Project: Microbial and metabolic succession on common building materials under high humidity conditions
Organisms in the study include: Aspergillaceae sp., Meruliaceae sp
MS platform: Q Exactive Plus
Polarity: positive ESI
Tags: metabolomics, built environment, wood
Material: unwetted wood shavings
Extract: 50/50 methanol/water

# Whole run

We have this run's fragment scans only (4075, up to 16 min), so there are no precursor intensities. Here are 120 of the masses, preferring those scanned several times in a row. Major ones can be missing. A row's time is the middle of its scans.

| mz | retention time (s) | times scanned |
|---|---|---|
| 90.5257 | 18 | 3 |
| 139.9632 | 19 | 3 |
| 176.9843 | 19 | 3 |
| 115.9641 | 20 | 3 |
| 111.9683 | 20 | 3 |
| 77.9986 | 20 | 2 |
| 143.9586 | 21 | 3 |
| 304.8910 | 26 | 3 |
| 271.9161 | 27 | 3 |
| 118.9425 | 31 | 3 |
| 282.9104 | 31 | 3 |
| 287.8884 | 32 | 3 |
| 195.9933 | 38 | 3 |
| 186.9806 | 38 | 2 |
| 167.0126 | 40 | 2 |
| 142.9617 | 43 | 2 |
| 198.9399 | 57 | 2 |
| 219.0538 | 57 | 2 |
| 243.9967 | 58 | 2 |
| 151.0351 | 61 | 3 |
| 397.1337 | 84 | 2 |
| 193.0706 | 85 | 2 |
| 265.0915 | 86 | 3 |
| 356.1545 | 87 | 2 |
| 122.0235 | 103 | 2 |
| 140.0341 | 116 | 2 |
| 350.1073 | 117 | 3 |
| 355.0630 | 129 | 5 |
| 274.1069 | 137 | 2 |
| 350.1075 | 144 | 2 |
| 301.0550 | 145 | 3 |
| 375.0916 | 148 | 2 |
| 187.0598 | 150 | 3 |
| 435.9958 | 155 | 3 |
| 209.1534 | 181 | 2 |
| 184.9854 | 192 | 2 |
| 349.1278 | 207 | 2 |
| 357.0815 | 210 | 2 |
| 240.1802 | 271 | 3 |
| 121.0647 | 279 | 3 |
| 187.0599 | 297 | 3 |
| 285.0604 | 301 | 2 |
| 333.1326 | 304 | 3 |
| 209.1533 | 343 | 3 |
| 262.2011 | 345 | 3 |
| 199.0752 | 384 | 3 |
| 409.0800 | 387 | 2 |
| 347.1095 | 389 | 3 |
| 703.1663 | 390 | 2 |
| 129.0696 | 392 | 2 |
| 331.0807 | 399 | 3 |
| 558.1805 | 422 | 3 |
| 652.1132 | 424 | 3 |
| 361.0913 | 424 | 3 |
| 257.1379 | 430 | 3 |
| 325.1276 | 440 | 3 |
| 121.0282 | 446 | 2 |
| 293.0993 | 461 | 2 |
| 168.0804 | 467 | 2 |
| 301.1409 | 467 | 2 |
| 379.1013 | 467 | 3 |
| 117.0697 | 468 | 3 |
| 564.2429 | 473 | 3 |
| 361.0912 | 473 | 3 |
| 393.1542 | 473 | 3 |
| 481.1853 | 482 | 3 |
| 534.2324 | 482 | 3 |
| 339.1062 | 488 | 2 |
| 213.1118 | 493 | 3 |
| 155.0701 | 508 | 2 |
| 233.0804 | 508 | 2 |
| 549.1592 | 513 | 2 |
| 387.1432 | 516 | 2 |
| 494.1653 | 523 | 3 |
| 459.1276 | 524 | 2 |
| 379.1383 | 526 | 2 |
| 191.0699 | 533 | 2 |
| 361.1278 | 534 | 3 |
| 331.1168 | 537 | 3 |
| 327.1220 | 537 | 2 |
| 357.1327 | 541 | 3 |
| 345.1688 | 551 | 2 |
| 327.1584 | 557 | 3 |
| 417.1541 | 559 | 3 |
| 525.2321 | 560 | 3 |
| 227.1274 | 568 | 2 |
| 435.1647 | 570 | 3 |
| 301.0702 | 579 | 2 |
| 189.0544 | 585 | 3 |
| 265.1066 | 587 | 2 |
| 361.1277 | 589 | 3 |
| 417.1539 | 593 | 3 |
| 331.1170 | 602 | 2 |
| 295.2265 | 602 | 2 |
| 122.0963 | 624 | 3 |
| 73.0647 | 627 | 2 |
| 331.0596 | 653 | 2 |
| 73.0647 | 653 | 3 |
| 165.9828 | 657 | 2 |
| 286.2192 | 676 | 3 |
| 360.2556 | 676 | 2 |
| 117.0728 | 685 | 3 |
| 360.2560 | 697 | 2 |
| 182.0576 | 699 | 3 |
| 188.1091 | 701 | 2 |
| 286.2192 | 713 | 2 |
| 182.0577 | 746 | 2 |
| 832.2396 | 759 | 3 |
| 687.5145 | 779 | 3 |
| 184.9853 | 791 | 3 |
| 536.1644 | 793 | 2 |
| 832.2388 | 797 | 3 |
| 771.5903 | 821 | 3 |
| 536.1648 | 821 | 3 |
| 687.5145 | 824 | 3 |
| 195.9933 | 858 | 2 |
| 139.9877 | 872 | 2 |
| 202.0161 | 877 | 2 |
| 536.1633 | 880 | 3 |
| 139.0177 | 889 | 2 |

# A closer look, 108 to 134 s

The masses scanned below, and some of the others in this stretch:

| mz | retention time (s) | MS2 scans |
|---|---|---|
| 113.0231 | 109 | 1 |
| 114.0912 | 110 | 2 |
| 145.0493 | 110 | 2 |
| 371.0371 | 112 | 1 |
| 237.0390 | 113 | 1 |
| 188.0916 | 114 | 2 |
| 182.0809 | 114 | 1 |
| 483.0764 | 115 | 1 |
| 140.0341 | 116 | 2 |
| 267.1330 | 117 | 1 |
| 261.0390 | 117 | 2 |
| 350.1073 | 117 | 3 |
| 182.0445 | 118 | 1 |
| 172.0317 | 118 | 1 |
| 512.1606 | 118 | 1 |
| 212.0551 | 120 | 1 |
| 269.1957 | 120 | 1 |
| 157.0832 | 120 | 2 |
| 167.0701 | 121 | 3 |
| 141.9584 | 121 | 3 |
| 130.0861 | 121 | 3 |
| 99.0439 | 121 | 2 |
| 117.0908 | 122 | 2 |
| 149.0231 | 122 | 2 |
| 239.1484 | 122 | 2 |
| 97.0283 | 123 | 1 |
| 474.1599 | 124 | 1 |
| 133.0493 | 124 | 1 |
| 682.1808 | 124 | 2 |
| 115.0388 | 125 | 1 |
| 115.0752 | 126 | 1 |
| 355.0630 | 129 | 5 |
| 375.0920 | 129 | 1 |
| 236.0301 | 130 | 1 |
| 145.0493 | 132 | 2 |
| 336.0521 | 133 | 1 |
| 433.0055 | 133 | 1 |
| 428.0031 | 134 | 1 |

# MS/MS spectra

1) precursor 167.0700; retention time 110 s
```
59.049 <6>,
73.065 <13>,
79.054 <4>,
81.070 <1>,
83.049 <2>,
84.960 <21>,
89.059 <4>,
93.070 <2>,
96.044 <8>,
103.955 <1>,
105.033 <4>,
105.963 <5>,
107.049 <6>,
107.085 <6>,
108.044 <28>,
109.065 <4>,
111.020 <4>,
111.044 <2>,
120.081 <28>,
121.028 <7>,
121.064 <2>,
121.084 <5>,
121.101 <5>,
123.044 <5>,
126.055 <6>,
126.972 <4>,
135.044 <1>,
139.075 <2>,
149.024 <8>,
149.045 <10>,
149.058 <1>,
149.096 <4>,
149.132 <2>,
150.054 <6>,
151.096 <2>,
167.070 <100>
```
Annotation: Neutral losses: C2H6O to 121.028, C2H4O2 to 107.049. Fragments with one fitting formula: 139.075 C8H11O2+, 126.055 C6H8NO2+, 123.044 C7H7O2+, 121.064 C8H9O+, 111.044 C6H7O2+, 109.065 C7H9O+, 108.044 C6H6NO+, 107.085 C8H11+, 107.049 C7H7O+, 96.044 C5H6NO+, 93.070 C7H9+, 89.059 C4H9O2+, 83.049 C5H7O+, 79.054 C6H7+, 73.065 C4H9O+, 59.049 C3H7O+. No formula scored well. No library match.

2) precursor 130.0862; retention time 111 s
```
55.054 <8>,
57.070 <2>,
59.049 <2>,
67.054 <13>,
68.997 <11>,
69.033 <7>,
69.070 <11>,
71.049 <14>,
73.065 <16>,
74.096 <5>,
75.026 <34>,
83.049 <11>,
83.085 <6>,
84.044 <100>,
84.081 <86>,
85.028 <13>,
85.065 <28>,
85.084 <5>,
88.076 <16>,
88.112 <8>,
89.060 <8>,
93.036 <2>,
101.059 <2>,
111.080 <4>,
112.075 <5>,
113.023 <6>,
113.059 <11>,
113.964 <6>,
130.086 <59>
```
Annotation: Likely formula C6H11NO2 ([M+H]+, ion C6H12NO2+). (p = 0.77).
Candidates for C6H11NO2 [M+H]+, with the chance of each: 2-iminohexanoic acid, CCCCC(=N)C(=O)O (5%) | vigabatrin, C=CC(N)CCC(=O)O (5%) | 2-imino-3-methylpentanoic acid, CCC(C)C(=N)C(=O)O (5%) | none of these (85%)
Assigned peaks: m/z 55.054 C4H7+ | m/z 67.054 C5H7+ | m/z 68.997 C3HO2+ | m/z 69.033 C4H5O+ | m/z 69.070 C5H9+ | m/z 71.049 C4H7O+ | m/z 73.065 C4H9O+ | m/z 74.096 C4H12N+ | m/z 83.049 C5H7O+ | m/z 84.044 C4H6NO+ | m/z 84.081 C5H10N+ | m/z 85.028 C4H5O2+ | m/z 85.065 C5H9O+ | m/z 88.076 C4H10NO+ | m/z 89.060 C4H9O2+ | m/z 112.075 C6H10NO+ | m/z 113.059 C6H9O2+ | m/z 130.086 C6H12NO2+ (precursor)

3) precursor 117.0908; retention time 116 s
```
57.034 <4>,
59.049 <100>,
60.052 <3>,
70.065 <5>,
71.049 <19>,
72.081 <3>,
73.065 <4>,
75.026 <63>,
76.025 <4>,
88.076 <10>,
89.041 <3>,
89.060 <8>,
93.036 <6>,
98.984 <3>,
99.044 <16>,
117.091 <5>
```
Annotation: The ion is C6H13O2+. (p = 0.99).
Assigned peaks: m/z 59.049 C3H7O+ | m/z 71.049 C4H7O+ | m/z 89.060 C4H9O2+ | m/z 117.091 C6H13O2+ (precursor)

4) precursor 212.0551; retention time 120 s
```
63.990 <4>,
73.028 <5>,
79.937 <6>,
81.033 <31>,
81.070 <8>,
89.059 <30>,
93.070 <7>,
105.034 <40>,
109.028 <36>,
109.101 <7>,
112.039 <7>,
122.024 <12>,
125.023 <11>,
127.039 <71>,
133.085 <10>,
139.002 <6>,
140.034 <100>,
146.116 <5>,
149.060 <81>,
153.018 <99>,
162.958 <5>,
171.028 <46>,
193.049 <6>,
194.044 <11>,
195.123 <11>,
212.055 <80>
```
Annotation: The ion is C9H10NO5+. (p = 0.98).
Assigned peaks: m/z 73.028 C3H5O2+ | m/z 81.033 C5H5O+ | m/z 81.070 C6H9+ | m/z 93.070 C7H9+ | m/z 105.034 C7H5O+ | m/z 109.028 C6H5O2+ | m/z 112.039 C5H6NO2+ | m/z 122.024 C6H4NO2+ | m/z 125.023 C6H5O3+ | m/z 127.039 C6H7O3+ | m/z 140.034 C6H6NO3+ | m/z 153.018 C7H5O4+ | m/z 171.028 C7H7O5+ | m/z 194.044 C9H8NO4+ | m/z 212.055 C9H10NO5+ (precursor)

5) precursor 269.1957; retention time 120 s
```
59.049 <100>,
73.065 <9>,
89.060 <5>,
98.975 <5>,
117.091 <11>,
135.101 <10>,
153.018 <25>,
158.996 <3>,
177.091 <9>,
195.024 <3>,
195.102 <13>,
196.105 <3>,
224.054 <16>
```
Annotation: [2M+H]+ of C6H14O3; best candidate, uncertain: Diglyme, COCCOCCOC. This ion alone may not settle the call. (p = 0.68).
Assigned peaks: m/z 59.049 C3H7O+ | m/z 73.065 C4H9O+ | m/z 89.060 C4H9O2+ | m/z 117.091 C6H13O2+ | m/z 135.101 C6H15O3+

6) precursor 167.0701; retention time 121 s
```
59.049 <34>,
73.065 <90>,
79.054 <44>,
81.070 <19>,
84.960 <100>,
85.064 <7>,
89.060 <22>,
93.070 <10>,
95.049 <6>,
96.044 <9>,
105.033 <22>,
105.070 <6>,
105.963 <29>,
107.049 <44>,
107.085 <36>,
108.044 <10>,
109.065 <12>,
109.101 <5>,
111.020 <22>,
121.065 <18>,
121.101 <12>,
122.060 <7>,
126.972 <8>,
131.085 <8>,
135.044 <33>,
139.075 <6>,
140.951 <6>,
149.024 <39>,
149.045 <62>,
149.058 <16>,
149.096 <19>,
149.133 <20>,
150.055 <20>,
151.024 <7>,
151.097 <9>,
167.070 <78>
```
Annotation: Likely formula C9H10O3 ([M+H]+, ion C9H11O3+).

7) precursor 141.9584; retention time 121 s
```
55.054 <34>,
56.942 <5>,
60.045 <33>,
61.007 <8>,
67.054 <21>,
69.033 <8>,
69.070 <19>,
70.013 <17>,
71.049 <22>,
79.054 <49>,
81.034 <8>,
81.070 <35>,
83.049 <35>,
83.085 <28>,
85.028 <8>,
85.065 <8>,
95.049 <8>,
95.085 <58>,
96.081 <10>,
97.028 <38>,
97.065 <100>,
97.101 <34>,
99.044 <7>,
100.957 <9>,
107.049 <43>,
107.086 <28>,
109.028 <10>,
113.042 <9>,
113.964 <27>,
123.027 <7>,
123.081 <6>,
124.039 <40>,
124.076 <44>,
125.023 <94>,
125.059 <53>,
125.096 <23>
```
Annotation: Reads as iron adduct ion (FeC3H4NO2+). A better scan would help confirm this. (p = 0.95)

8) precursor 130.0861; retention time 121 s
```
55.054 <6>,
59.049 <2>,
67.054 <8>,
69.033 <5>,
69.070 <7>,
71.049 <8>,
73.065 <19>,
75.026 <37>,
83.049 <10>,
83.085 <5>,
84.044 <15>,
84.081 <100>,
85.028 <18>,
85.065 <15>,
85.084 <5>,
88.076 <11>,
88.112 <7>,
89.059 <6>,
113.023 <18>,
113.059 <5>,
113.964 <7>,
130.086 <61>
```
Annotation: Likely formula C6H11NO2 ([M+H]+, ion C6H12NO2+). (p = 0.96).
Assigned peaks: m/z 55.054 C4H7+ | m/z 67.054 C5H7+ | m/z 69.033 C4H5O+ | m/z 69.070 C5H9+ | m/z 71.049 C4H7O+ | m/z 73.065 C4H9O+ | m/z 83.049 C5H7O+ | m/z 84.044 C4H6NO+ | m/z 84.081 C5H10N+ | m/z 85.028 C4H5O2+ | m/z 85.065 C5H9O+ | m/z 88.076 C4H10NO+ | m/z 89.059 C4H9O2+ | m/z 113.059 C6H9O2+ | m/z 130.086 C6H12NO2+ (precursor)

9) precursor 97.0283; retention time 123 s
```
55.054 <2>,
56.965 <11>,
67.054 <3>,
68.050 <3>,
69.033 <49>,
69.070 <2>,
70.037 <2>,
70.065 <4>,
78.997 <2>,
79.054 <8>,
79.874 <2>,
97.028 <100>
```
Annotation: Tentative composition C5H5O2+. (p = 0.68).
Candidates for C5H8O4 [M+H-2H2O]+, with the chance of each: Glutaric acid, O=C(O)CCCC(=O)O (13%) | none of these (87%)
Assigned peaks: m/z 69.033 C4H5O+ | m/z 97.028 C5H5O2+ (precursor)

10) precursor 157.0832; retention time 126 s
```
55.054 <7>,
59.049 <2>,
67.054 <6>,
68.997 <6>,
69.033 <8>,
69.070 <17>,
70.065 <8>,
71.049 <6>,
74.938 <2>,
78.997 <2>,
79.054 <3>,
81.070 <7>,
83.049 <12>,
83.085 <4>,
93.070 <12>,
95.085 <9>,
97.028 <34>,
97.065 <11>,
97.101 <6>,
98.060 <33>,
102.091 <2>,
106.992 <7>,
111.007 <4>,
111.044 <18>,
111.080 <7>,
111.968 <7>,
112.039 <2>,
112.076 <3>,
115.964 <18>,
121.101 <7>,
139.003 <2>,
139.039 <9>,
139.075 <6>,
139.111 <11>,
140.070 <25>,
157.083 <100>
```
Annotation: Fragments with one fitting formula: 112.076 C6H10NO+, 112.039 C5H6NO2+, 111.044 C6H7O2+, 98.060 C5H8NO+, 97.028 C5H5O2+, 83.049 C5H7O+, 59.049 C3H7O+. No formula scored well. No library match.

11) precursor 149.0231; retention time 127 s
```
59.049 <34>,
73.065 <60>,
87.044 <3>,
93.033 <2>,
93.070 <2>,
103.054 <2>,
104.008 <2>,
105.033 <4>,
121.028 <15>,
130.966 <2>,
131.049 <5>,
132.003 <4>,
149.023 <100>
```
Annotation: The ion is C8H5O3+. May be an in-source fragment.

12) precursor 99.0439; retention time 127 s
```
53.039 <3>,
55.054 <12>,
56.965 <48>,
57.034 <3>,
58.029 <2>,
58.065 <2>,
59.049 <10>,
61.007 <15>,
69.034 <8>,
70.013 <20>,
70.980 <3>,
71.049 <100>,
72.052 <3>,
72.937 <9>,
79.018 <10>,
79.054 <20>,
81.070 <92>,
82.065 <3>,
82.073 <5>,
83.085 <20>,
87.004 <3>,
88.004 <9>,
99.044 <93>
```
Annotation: Tentative composition C5H7O2+. A better scan would help confirm this.

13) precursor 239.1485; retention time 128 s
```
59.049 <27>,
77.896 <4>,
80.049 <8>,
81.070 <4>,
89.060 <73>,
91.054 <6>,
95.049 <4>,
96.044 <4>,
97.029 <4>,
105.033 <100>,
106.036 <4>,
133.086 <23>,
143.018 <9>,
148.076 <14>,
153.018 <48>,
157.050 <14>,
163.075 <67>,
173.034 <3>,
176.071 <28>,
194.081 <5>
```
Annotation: [M+H]+ of C10H22O6; best candidate, uncertain: pentaethylene glycol, OCCOCCOCCOCCOCCO. (p = 0.50).
Candidates for C10H22O6 [M+H]+, with the chance of each: pentaethylene glycol, OCCOCCOCCOCCOCCO (50%) | none of these (50%)
Assigned peaks: m/z 59.049 C3H7O+ | m/z 81.070 C6H9+ | m/z 89.060 C4H9O2+ | m/z 91.054 C7H7+ | m/z 95.049 C6H7O+ | m/z 105.033 C7H5O+ | m/z 133.086 C6H13O3+

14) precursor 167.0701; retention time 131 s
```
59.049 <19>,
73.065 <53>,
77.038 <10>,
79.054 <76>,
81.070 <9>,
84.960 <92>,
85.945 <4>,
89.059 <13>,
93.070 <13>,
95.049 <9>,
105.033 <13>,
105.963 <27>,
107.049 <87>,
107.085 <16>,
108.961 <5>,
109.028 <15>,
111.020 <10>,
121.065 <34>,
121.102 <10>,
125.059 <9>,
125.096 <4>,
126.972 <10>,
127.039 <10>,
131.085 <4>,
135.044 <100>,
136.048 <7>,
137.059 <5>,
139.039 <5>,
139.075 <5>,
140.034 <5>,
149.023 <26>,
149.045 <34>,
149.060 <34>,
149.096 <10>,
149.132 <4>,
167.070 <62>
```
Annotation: The ion is C9H11O3+. (p = 1.00).
Assigned peaks: m/z 59.049 C3H7O+ | m/z 77.038 C6H5+ | m/z 79.054 C6H7+ | m/z 81.070 C6H9+ | m/z 93.070 C7H9+ | m/z 95.049 C6H7O+ | m/z 105.033 C7H5O+ | m/z 107.049 C7H7O+ | m/z 109.028 C6H5O2+ | m/z 121.065 C8H9O+ | m/z 125.059 C7H9O2+ | m/z 127.039 C6H7O3+ | m/z 135.044 C8H7O2+ | m/z 137.059 C8H9O2+ | m/z 139.039 C7H7O3+ | m/z 139.075 C8H11O2+ | m/z 149.060 C9H9O2+ | m/z 167.070 C9H11O3+ (precursor)

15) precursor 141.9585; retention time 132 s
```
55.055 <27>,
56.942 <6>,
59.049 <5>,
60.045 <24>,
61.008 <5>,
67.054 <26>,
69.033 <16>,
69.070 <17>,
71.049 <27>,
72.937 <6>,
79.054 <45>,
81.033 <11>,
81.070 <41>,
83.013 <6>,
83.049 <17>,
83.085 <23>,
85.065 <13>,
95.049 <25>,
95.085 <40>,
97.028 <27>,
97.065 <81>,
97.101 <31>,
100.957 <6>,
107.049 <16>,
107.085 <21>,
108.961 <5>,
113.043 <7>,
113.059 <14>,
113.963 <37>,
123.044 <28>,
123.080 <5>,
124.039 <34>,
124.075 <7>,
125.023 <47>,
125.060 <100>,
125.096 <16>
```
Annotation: Reads as iron adduct ion (FeC3H4NO2+). A better scan would help confirm this. (p = 0.95)

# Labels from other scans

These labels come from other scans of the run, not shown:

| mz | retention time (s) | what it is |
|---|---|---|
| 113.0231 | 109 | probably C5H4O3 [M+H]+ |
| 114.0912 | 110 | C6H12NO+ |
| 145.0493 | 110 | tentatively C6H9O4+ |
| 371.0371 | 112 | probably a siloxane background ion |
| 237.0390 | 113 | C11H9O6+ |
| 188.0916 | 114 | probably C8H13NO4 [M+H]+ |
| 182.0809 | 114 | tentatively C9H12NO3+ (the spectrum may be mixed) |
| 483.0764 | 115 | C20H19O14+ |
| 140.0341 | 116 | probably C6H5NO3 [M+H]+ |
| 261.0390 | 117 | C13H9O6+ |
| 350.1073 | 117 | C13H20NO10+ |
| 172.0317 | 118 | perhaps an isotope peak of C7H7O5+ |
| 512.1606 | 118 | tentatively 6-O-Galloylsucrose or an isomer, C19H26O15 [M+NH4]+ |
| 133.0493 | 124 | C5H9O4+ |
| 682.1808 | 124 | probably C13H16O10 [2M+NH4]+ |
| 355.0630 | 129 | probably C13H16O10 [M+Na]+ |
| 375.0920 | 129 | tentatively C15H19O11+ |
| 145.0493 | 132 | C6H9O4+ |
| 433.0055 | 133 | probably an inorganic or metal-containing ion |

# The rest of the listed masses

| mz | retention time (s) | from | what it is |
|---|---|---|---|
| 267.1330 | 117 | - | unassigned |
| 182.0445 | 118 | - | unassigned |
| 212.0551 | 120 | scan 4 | C9H10NO5+ |
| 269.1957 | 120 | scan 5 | tentatively Diglyme, C6H14O3 [2M+H]+, usually a lab contaminant |
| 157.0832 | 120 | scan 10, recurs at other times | unassigned (perhaps background, or a peak's tail) |
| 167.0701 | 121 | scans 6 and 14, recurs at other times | probably C9H10O3 [M+H]+ (perhaps background, or a peak's tail) |
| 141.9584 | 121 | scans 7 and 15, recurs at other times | probably an iron adduct ion (perhaps background, or a peak's tail) |
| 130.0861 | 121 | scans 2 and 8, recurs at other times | probably C6H11NO2 [M+H]+ (perhaps background, or a peak's tail) |
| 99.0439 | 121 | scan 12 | tentatively C5H7O2+ |
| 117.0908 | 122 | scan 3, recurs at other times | C6H13O2+ (perhaps background, or a peak's tail) |
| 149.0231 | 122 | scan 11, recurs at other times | probably C8H5O3+ (perhaps background, or a peak's tail) |
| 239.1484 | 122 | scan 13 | tentatively pentaethylene glycol, C10H22O6 [M+H]+, usually a lab contaminant |
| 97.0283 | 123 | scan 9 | tentatively C5H5O2+ |
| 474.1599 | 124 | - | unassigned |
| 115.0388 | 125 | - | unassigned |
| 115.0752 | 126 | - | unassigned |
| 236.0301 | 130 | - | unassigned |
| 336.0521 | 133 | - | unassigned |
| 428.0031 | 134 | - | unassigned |